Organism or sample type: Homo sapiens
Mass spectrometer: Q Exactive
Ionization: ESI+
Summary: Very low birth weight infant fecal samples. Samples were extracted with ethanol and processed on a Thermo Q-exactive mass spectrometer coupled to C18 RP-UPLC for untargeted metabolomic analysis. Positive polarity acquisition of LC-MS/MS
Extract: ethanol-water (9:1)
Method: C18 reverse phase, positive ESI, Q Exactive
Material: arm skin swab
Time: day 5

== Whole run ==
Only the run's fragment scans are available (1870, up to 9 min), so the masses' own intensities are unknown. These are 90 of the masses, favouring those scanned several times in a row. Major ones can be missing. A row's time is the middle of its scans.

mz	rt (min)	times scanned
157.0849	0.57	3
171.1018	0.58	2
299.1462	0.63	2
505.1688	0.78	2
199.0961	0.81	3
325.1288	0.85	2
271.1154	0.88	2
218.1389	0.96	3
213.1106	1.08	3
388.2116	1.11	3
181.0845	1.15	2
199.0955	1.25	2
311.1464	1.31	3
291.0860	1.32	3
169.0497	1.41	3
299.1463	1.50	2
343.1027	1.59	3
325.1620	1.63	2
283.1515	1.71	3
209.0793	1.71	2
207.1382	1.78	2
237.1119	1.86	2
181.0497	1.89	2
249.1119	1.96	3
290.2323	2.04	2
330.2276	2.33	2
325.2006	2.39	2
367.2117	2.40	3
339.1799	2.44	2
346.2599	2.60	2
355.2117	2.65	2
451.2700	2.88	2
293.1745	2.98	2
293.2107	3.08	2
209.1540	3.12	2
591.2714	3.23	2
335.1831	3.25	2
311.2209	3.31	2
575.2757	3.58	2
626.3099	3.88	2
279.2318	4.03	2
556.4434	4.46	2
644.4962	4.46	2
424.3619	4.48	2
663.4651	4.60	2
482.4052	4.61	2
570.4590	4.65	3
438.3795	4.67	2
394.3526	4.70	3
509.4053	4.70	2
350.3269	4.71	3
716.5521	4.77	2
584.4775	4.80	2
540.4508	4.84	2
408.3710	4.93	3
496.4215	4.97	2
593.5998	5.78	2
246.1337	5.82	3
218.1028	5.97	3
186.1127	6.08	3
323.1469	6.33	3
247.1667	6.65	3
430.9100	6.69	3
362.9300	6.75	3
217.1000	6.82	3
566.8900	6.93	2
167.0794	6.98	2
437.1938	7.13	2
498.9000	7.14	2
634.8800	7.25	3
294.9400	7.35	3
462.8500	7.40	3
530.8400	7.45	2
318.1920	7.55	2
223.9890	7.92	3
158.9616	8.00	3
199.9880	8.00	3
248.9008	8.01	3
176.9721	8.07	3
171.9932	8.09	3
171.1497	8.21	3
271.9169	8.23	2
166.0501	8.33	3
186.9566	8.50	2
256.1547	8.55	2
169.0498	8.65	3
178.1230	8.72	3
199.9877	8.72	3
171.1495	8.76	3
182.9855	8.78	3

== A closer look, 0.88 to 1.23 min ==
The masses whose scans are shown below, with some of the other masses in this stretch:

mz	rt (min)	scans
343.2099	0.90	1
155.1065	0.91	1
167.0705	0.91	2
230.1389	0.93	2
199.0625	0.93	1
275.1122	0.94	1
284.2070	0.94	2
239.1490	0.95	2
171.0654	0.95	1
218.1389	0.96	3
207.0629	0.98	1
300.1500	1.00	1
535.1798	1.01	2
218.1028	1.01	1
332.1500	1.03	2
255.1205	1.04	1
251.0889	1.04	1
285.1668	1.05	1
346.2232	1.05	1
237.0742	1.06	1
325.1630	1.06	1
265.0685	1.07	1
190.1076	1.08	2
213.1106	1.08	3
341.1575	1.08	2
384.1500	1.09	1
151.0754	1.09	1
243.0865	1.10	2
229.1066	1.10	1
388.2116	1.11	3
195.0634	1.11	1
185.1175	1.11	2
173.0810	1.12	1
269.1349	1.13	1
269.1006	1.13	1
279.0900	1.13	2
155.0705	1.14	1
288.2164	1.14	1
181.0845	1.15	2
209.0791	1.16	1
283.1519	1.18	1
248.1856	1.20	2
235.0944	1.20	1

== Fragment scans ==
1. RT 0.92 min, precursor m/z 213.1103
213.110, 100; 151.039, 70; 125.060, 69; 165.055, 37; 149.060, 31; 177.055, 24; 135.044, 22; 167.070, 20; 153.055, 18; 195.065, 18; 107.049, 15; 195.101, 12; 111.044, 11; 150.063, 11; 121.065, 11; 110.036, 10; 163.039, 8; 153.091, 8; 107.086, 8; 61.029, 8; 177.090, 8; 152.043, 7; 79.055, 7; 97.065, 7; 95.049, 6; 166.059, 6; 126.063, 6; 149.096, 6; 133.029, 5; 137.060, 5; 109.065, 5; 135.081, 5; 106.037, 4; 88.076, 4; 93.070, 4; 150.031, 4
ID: Ion formula probably C9H18NaO4+. The call may need more than this one scan. Much of the strong signal is not assigned to this ion.

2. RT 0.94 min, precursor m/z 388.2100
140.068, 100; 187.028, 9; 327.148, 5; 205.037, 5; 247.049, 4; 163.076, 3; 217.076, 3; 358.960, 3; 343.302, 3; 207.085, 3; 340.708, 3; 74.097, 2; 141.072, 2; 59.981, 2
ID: Ion formula probably C22H30NO5+. A better scan would help confirm this. Much of the strong signal is not assigned to this ion.

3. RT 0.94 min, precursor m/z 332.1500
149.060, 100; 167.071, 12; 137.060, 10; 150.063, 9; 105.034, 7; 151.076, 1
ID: [M+NH4]+ of C18H18O5; best candidate, uncertain: Diethylene glycol dibenzoate, O=C(OCCOCCOC(=O)c1ccccc1)c1ccccc1. Confidence 0.69. Class: Benzene and substituted derivatives.
Peaks: 167.071 C9H11O3+ (loss of C9H11NO2); 149.060 C9H9O2+ (loss of C9H13NO3); 137.060 C8H9O2+ (loss of C10H13NO3); 105.034 C7H5O+
Possible structures for C18H18O5 [M+NH4]+ (probability): 69% Diethylene glycol dibenzoate, O=C(OCCOCCOC(=O)c1ccccc1)c1ccccc1; 31% something else

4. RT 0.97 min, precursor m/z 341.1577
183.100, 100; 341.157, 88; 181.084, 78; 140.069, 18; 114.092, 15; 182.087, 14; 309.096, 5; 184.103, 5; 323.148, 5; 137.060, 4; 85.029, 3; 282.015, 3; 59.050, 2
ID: No formula scored well. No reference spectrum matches.

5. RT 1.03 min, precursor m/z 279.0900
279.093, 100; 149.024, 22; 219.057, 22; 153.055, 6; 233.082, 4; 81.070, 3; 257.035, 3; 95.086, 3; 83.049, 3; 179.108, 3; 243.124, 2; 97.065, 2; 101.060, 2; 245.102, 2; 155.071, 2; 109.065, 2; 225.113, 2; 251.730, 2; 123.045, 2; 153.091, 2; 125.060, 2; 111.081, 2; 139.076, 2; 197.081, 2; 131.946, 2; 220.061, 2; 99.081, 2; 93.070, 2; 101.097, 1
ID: Mass differences fit H2S to 245.102. Low-mass fragments fit 123.045 C7H7O2+, 101.097 C6H13O+, 97.065 C6H9O+, 95.086 C7H11+, 93.070 C7H9+, 83.049 C5H7O+, 81.070 C6H9+. Formula candidates: C14H16ClN2O2+ 0.40. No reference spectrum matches.

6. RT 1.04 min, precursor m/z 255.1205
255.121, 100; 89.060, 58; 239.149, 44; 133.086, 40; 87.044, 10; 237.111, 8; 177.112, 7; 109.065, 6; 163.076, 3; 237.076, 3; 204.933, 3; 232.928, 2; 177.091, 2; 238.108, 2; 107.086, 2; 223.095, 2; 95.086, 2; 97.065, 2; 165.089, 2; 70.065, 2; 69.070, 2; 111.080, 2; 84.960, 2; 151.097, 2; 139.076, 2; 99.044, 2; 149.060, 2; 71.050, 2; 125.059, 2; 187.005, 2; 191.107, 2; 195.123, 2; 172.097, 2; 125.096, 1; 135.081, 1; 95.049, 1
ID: Ion C11H20NaO5+, likely [M+Na]+ of C11H20O5; structure open. A better scan would help confirm this. Confidence 0.75.
Peaks: 255.121 C11H20NaO5+ (precursor); 237.111 C11H18NaO4+ (loss of H2O); 223.095 C10H16NaO4+ (loss of CH4O); 177.112 C8H17O4+ (loss of C3H3NaO); 177.091 C11H13O2+; 163.076 C10H11O2+; 133.086 C6H13O3+ (loss of C5H7NaO2); 109.065 C7H9O+; 107.086 C8H11+; 95.086 C7H11+ (loss of C4H9NaO5); 89.060 C4H9O2+ (loss of C7H11NaO3); 87.044 C4H7O2+ (loss of C7H13NaO3)

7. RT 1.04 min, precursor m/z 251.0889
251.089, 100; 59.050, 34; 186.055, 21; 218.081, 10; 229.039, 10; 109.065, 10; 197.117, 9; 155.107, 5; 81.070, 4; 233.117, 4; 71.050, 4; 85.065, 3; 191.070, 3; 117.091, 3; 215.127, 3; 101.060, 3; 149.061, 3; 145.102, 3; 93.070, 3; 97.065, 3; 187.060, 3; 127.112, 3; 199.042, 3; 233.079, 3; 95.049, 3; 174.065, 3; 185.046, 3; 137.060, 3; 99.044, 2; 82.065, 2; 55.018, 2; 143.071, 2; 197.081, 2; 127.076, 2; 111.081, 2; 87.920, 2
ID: Ion C11H16NaO5+, likely [M+Na]+ of C11H16O5; structure open. A better scan would help confirm this. Confidence 0.73.
Peaks: 251.089 C11H16NaO5+ (precursor); 233.079 C11H14NaO4+ (loss of H2O); 197.081 C10H13O4+ (loss of CH3NaO); 191.070 C11H11O3+; 155.107 C9H15O2+ (loss of C2HNaO3); 143.071 C7H11O3+ (loss of C4H5NaO2); 137.060 C8H9O2+ (loss of C3H7NaO3); 127.112 C8H15O+ (loss of C3HNaO4); 127.076 C7H11O2+ (loss of C4H5NaO3); 117.091 C6H13O2+ (loss of C5H3NaO3); 111.081 C7H11O+ (loss of C4H5NaO4); 109.065 C7H9O+ (loss of C4H7NaO4); 101.060 C5H9O2+ (loss of C6H7NaO3); 99.044 C5H7O2+ (loss of C6H9NaO3); 97.065 C6H9O+ (loss of C5H7NaO4); 95.049 C6H7O+ (loss of C5H9NaO4); 93.070 C7H9+ (loss of C4H7NaO5); 85.065 C5H9O+ (loss of C6H7NaO4); 81.070 C6H9+ (loss of C5H7NaO5); 71.050 C4H7O+ (loss of C7H9NaO4); 59.050 C3H7O+ (loss of C8H9NaO4); 55.018 C3H3O+ (loss of C8H13NaO4)

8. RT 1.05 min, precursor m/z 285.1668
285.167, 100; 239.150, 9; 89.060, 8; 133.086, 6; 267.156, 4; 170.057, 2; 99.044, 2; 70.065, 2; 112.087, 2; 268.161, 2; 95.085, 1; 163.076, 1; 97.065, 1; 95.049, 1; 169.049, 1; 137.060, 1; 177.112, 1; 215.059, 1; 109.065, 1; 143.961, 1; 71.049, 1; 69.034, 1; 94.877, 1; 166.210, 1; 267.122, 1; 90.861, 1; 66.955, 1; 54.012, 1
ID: Mass differences fit H2O to 267.156. Formula candidates: C11H21N6O3+ 0.83. If right, neutral C11H20N6O3, [M+H]+. Under C11H21N6O3+: assigned product ions: 267.156 C11H19N6O2+, 170.057 C6H8N3O3+, 112.087 C5H10N3+, 109.065 C7H9O+, 99.044 C5H7O2+, 97.065 C6H9O+, 95.085 C7H11+, 95.049 C6H7O+, 71.049 C4H7O+, 70.065 C4H8N+, 69.034 C4H5O+. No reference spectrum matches.

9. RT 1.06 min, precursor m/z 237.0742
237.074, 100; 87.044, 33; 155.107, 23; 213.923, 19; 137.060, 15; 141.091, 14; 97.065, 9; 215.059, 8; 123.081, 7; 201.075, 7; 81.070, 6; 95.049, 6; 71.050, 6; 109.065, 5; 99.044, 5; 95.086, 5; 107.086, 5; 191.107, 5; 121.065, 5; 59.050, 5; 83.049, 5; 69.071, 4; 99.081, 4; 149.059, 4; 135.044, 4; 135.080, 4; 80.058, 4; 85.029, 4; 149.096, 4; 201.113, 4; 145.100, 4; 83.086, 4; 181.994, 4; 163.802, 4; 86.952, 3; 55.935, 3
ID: Ion C10H14NaO5+, likely [M+Na]+ of C10H14O5; structure open. A better scan would help confirm this. Confidence 0.73.
Peaks: 237.074 C10H14NaO5+ (precursor); 201.075 C9H13O5+ (loss of CHNa); 149.059 C9H9O2+; 141.091 C8H13O2+ (loss of C2HNaO3); 137.060 C8H9O2+ (loss of C2H5NaO3); 135.080 C9H11O+ (loss of CH3NaO4); 135.044 C8H7O2+; 121.065 C8H9O+ (loss of C2H5NaO4); 109.065 C7H9O+ (loss of C3H5NaO4); 107.086 C8H11+ (loss of C2H3NaO5); 99.081 C6H11O+ (loss of C4H3NaO4); 99.044 C5H7O2+ (loss of C5H7NaO3); 97.065 C6H9O+ (loss of C4H5NaO4); 95.086 C7H11+ (loss of C3H3NaO5); 95.049 C6H7O+ (loss of C4H7NaO4); 87.044 C4H7O2+ (loss of C6H7NaO3); 85.029 C4H5O2+ (loss of C6H9NaO3); 83.086 C6H11+ (loss of C4H3NaO5); 83.049 C5H7O+ (loss of C5H7NaO4); 81.070 C6H9+ (loss of C4H5NaO5); 71.050 C4H7O+ (loss of C6H7NaO4); 69.071 C5H9+ (loss of C5H5NaO5); 59.050 C3H7O+ (loss of C7H7NaO4)

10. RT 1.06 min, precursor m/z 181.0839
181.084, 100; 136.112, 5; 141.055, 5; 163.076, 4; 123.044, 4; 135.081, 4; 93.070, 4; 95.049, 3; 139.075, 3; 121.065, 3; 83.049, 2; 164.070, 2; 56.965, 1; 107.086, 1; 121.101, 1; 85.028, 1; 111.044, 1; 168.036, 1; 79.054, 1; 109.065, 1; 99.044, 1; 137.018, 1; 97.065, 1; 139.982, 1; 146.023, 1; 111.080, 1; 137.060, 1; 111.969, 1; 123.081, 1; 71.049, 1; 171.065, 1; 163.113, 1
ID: Ion formula probably C8H14NaO3+.

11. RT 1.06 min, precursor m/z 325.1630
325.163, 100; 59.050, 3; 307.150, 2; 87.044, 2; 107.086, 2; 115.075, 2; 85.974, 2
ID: Ion formula probably C15H26NaO6+. A better scan would help confirm this. Confidence 0.79.
Peaks: 325.163 C15H26NaO6+ (precursor); 307.150 C15H24NaO5+ (loss of H2O); 115.075 C6H11O2+; 107.086 C8H11+; 87.044 C4H7O2+; 59.050 C3H7O+

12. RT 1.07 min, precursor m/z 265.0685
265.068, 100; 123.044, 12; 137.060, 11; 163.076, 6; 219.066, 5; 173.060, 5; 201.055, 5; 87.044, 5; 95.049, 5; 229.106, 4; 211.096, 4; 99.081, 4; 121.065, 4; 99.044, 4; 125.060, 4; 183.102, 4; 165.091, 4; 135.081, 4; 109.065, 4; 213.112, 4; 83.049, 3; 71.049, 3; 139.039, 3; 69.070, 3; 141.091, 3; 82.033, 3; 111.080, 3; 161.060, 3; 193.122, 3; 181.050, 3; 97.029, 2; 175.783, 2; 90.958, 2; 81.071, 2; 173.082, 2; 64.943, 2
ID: Ion formula probably C11H14NaO6+. Confidence 0.60.
Peaks: 265.068 C11H14NaO6+ (precursor); 181.050 C9H9O4+ (loss of C2H5NaO2); 173.082 C8H13O4+ (loss of C3HNaO2); 173.060 C11H9O2+; 163.076 C10H11O2+ (loss of CH3NaO4); 161.060 C10H9O2+; 141.091 C8H13O2+ (loss of C3HNaO4); 139.039 C7H7O3+ (loss of C4H7NaO3); 137.060 C8H9O2+ (loss of C3H5NaO4); 135.081 C9H11O+ (loss of C2H3NaO5); 125.060 C7H9O2+ (loss of C4H5NaO4); 123.044 C7H7O2+ (loss of C4H7NaO4); 121.065 C8H9O+ (loss of C3H5NaO5); 111.080 C7H11O+ (loss of C4H3NaO5); 109.065 C7H9O+ (loss of C4H5NaO5); 99.081 C6H11O+ (loss of C5H3NaO5); 99.044 C5H7O2+ (loss of C6H7NaO4); 97.029 C5H5O2+ (loss of C6H9NaO4); 95.049 C6H7O+ (loss of C5H7NaO5); 87.044 C4H7O2+ (loss of C7H7NaO4); 83.049 C5H7O+ (loss of C6H7NaO5); 81.071 C6H9+ (loss of C5H5NaO6); 71.049 C4H7O+ (loss of C7H7NaO5); 69.070 C5H9+ (loss of C6H5NaO6)

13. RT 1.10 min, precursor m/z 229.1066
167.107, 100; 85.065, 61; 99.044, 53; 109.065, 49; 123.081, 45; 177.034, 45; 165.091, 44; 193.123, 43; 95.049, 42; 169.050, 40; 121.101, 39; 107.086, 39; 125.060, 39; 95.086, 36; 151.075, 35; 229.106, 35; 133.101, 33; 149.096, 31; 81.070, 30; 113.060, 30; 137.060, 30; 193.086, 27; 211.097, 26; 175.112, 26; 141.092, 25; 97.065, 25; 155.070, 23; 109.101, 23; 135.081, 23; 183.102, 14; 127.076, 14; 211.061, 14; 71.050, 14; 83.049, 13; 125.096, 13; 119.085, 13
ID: Comes out with scan 7, and together they fit one molecule, C11H16O5, as [M+Na]+ there and [M+H]+ here. So this ion is probably C11H17O5+.
Peaks: 229.106 C11H17O5+ (precursor); 211.097 C11H15O4+ (loss of H2O); 193.086 C11H13O3+ (loss of 2 H2O); 183.102 C10H15O3+ (loss of CH2O2); 169.050 C8H9O4+ (loss of C3H8O); 167.107 C10H15O2+ (loss of CH2O3); 165.091 C10H13O2+ (loss of CH2O2 + H2O); 155.070 C8H11O3+ (loss of C3H6O2); 151.075 C9H11O2+ (loss of C2H6O3); 149.096 C10H13O+ (loss of CH4O4); 141.092 C8H13O2+ (loss of C3H4O3); 137.060 C8H9O2+ (loss of C3H8O3); 135.081 C9H11O+ (loss of C2H6O4); 133.101 C10H13+ (loss of CH4O5); 127.076 C7H11O2+ (loss of C4H6O3); 125.060 C7H9O2+ (loss of C4H8O3); 121.101 C9H13+ (loss of C2H4O5); 119.085 C9H11+ (loss of C2H6O5); 113.060 C6H9O2+ (loss of C5H8O3); 109.101 C8H13+ (loss of C3H4O5); 109.065 C7H9O+ (loss of C4H8O4); 107.086 C8H11+ (loss of C3H6O5); 99.044 C5H7O2+ (loss of C6H10O3); 97.065 C6H9O+ (loss of C5H8O4); 95.086 C7H11+ (loss of C4H6O5); 95.049 C6H7O+ (loss of C5H10O4); 85.065 C5H9O+ (loss of C6H8O4); 83.049 C5H7O+ (loss of C6H10O4); 81.070 C6H9+ (loss of C5H8O5); 71.050 C4H7O+ (loss of C7H10O4)

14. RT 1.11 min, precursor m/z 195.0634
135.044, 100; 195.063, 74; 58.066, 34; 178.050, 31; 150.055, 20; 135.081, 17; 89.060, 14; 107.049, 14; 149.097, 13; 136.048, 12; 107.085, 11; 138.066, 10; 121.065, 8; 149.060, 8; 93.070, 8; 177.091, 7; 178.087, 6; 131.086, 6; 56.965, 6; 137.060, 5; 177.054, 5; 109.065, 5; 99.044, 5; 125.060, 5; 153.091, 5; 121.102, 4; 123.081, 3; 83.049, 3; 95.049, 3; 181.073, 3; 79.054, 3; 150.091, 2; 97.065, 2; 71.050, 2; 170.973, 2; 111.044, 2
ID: Ion formula probably C8H12NaO4+. A better scan would help confirm this. Confidence 0.77.
Peaks: 195.063 C8H12NaO4+ (precursor); 137.060 C8H9O2+; 135.044 C8H7O2+; 125.060 C7H9O2+ (loss of CH3NaO2); 121.065 C8H9O+; 109.065 C7H9O+ (loss of CH3NaO3); 107.049 C7H7O+; 99.044 C5H7O2+ (loss of C3H5NaO2); 93.070 C7H9+ (loss of CH3NaO4); 89.060 C4H9O2+ (loss of C4H3NaO2)

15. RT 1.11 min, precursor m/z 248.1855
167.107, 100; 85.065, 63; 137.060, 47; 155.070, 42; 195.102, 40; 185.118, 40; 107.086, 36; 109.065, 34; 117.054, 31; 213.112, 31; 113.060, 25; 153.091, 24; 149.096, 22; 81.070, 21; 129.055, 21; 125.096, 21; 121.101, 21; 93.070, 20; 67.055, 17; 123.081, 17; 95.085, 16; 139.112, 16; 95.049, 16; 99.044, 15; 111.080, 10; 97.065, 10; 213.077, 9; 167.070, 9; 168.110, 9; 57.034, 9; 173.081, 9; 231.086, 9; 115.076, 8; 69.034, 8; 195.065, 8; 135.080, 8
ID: Ion C12H26NO4+, likely [M+NH4]+ of C12H22O4; structure open. Confidence 0.80.
Peaks: 185.118 C10H17O3+; 167.107 C10H15O2+; 153.091 C9H13O2+; 149.096 C10H13O+; 139.112 C9H15O+; 135.080 C9H11O+; 129.055 C6H9O3+; 121.101 C9H13+; 117.054 C5H9O3+ (loss of C7H17NO); 115.076 C6H11O2+ (loss of C6H15NO2); 113.060 C6H9O2+; 111.080 C7H11O+; 109.065 C7H9O+; 107.086 C8H11+; 99.044 C5H7O2+; 97.065 C6H9O+; 95.085 C7H11+; 95.049 C6H7O+; 93.070 C7H9+; 85.065 C5H9O+ (loss of C7H17NO3); 81.070 C6H9+; 69.034 C4H5O+; 67.055 C5H7+; 57.034 C3H5O+ (loss of C9H21NO3)

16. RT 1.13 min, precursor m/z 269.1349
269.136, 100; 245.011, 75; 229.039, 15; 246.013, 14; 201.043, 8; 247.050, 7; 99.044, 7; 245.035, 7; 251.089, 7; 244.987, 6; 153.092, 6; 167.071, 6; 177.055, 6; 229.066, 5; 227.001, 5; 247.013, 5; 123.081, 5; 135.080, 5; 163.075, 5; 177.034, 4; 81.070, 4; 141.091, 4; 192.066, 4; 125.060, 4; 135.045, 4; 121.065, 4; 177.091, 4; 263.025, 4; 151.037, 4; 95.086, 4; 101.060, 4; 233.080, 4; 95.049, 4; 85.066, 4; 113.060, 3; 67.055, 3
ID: Ion formula probably C12H22NaO5+. Possibly formed in the source.

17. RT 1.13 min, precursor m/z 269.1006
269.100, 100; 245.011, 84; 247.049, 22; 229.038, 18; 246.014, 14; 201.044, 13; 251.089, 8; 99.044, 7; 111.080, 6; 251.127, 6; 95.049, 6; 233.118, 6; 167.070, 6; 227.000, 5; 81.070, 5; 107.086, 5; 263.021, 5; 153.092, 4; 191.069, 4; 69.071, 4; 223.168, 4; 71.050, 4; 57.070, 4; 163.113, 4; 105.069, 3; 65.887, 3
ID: Ion formula probably C11H18NaO6+. A better scan would help confirm this.

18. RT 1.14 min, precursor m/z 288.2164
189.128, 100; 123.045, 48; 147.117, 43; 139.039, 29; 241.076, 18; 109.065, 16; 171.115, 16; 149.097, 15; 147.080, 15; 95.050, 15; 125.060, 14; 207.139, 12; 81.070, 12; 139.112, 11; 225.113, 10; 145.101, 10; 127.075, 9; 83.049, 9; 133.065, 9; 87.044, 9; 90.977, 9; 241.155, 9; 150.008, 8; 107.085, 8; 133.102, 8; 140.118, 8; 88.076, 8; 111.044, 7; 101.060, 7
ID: Ion formula probably C15H30NO4+. Confidence 0.63.
Peaks: 207.139 C13H19O2+; 189.128 C13H17O+; 149.097 C10H13O+; 147.117 C11H15+; 147.080 C10H11O+; 145.101 C11H13+; 139.112 C9H15O+ (loss of C6H15NO3); 139.039 C7H7O3+; 133.102 C10H13+; 133.065 C9H9O+; 127.075 C7H11O2+ (loss of C8H19NO2); 125.060 C7H9O2+; 123.045 C7H7O2+; 111.044 C6H7O2+; 109.065 C7H9O+; 107.085 C8H11+; 101.060 C5H9O2+ (loss of C10H21NO2); 95.050 C6H7O+; 88.076 C4H10NO+; 87.044 C4H7O2+; 83.049 C5H7O+; 81.070 C6H9+

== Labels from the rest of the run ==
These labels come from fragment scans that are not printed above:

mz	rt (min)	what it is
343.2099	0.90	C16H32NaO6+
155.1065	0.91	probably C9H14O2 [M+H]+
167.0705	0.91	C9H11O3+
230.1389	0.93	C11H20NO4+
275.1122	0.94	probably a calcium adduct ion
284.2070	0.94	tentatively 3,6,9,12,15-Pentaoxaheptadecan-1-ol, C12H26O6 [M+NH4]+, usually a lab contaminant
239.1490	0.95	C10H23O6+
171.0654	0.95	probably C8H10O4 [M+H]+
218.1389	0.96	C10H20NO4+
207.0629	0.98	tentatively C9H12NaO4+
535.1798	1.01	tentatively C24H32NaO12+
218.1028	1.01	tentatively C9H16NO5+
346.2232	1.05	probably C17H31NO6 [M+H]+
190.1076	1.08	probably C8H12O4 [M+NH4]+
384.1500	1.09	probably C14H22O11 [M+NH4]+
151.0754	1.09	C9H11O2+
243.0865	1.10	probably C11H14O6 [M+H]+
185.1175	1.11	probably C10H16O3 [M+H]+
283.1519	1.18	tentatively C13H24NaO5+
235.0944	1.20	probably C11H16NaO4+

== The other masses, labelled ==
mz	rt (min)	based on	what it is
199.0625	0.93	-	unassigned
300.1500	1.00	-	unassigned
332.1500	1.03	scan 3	tentatively Diethylene glycol dibenzoate, C18H18O5 [M+NH4]+, usually a lab contaminant
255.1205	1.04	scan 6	probably C11H20O5 [M+Na]+
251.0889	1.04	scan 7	probably C11H16O5 [M+Na]+
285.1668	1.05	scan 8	unassigned
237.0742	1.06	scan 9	probably C10H14O5 [M+Na]+
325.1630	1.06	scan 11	tentatively C15H26NaO6+
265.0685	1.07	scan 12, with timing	probably [M+Na]+ of the molecule that gives 243.0865 (C11H14O6)
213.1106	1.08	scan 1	tentatively C9H18NaO4+ (the spectrum may be mixed)
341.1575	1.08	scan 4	unassigned
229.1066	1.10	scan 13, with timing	probably [M+H]+ of the molecule that gives 251.0889 (C11H16O5)
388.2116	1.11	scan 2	tentatively C22H30NO5+ (the spectrum may be mixed)
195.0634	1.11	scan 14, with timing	probably [M+Na]+ of the molecule that gives 190.1076 (C8H12O4)
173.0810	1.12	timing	probably [M+H]+ of the molecule that gives 190.1076 (C8H12O4)
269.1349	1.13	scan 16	tentatively C12H22NaO5+
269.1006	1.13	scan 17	tentatively C11H18NaO6+
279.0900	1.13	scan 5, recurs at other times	unassigned (perhaps background, or a peak's tail)
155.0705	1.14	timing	probably [M+H-H2O]+ of the molecule that gives 190.1076 (C8H12O4)
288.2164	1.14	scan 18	tentatively C15H30NO4+
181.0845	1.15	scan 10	tentatively C8H14NaO3+
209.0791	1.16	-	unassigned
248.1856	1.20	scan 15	probably C12H22O4 [M+NH4]+

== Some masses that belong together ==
- At 1.04 min, 2 masses probably come from one molecule, C11H16O5: 251.0889 [M+Na]+ and 229.1066 [M+H]+.
- At 1.08 min, 4 masses probably come from one molecule, C8H12O4: 190.1076 [M+NH4]+, 173.0810 [M+H]+, 195.0634 [M+Na]+ and 155.0705 [M+H-H2O]+.
- At 1.10 min, 2 masses probably come from one molecule, C11H14O6: 243.0865 [M+H]+ and 265.0685 [M+Na]+.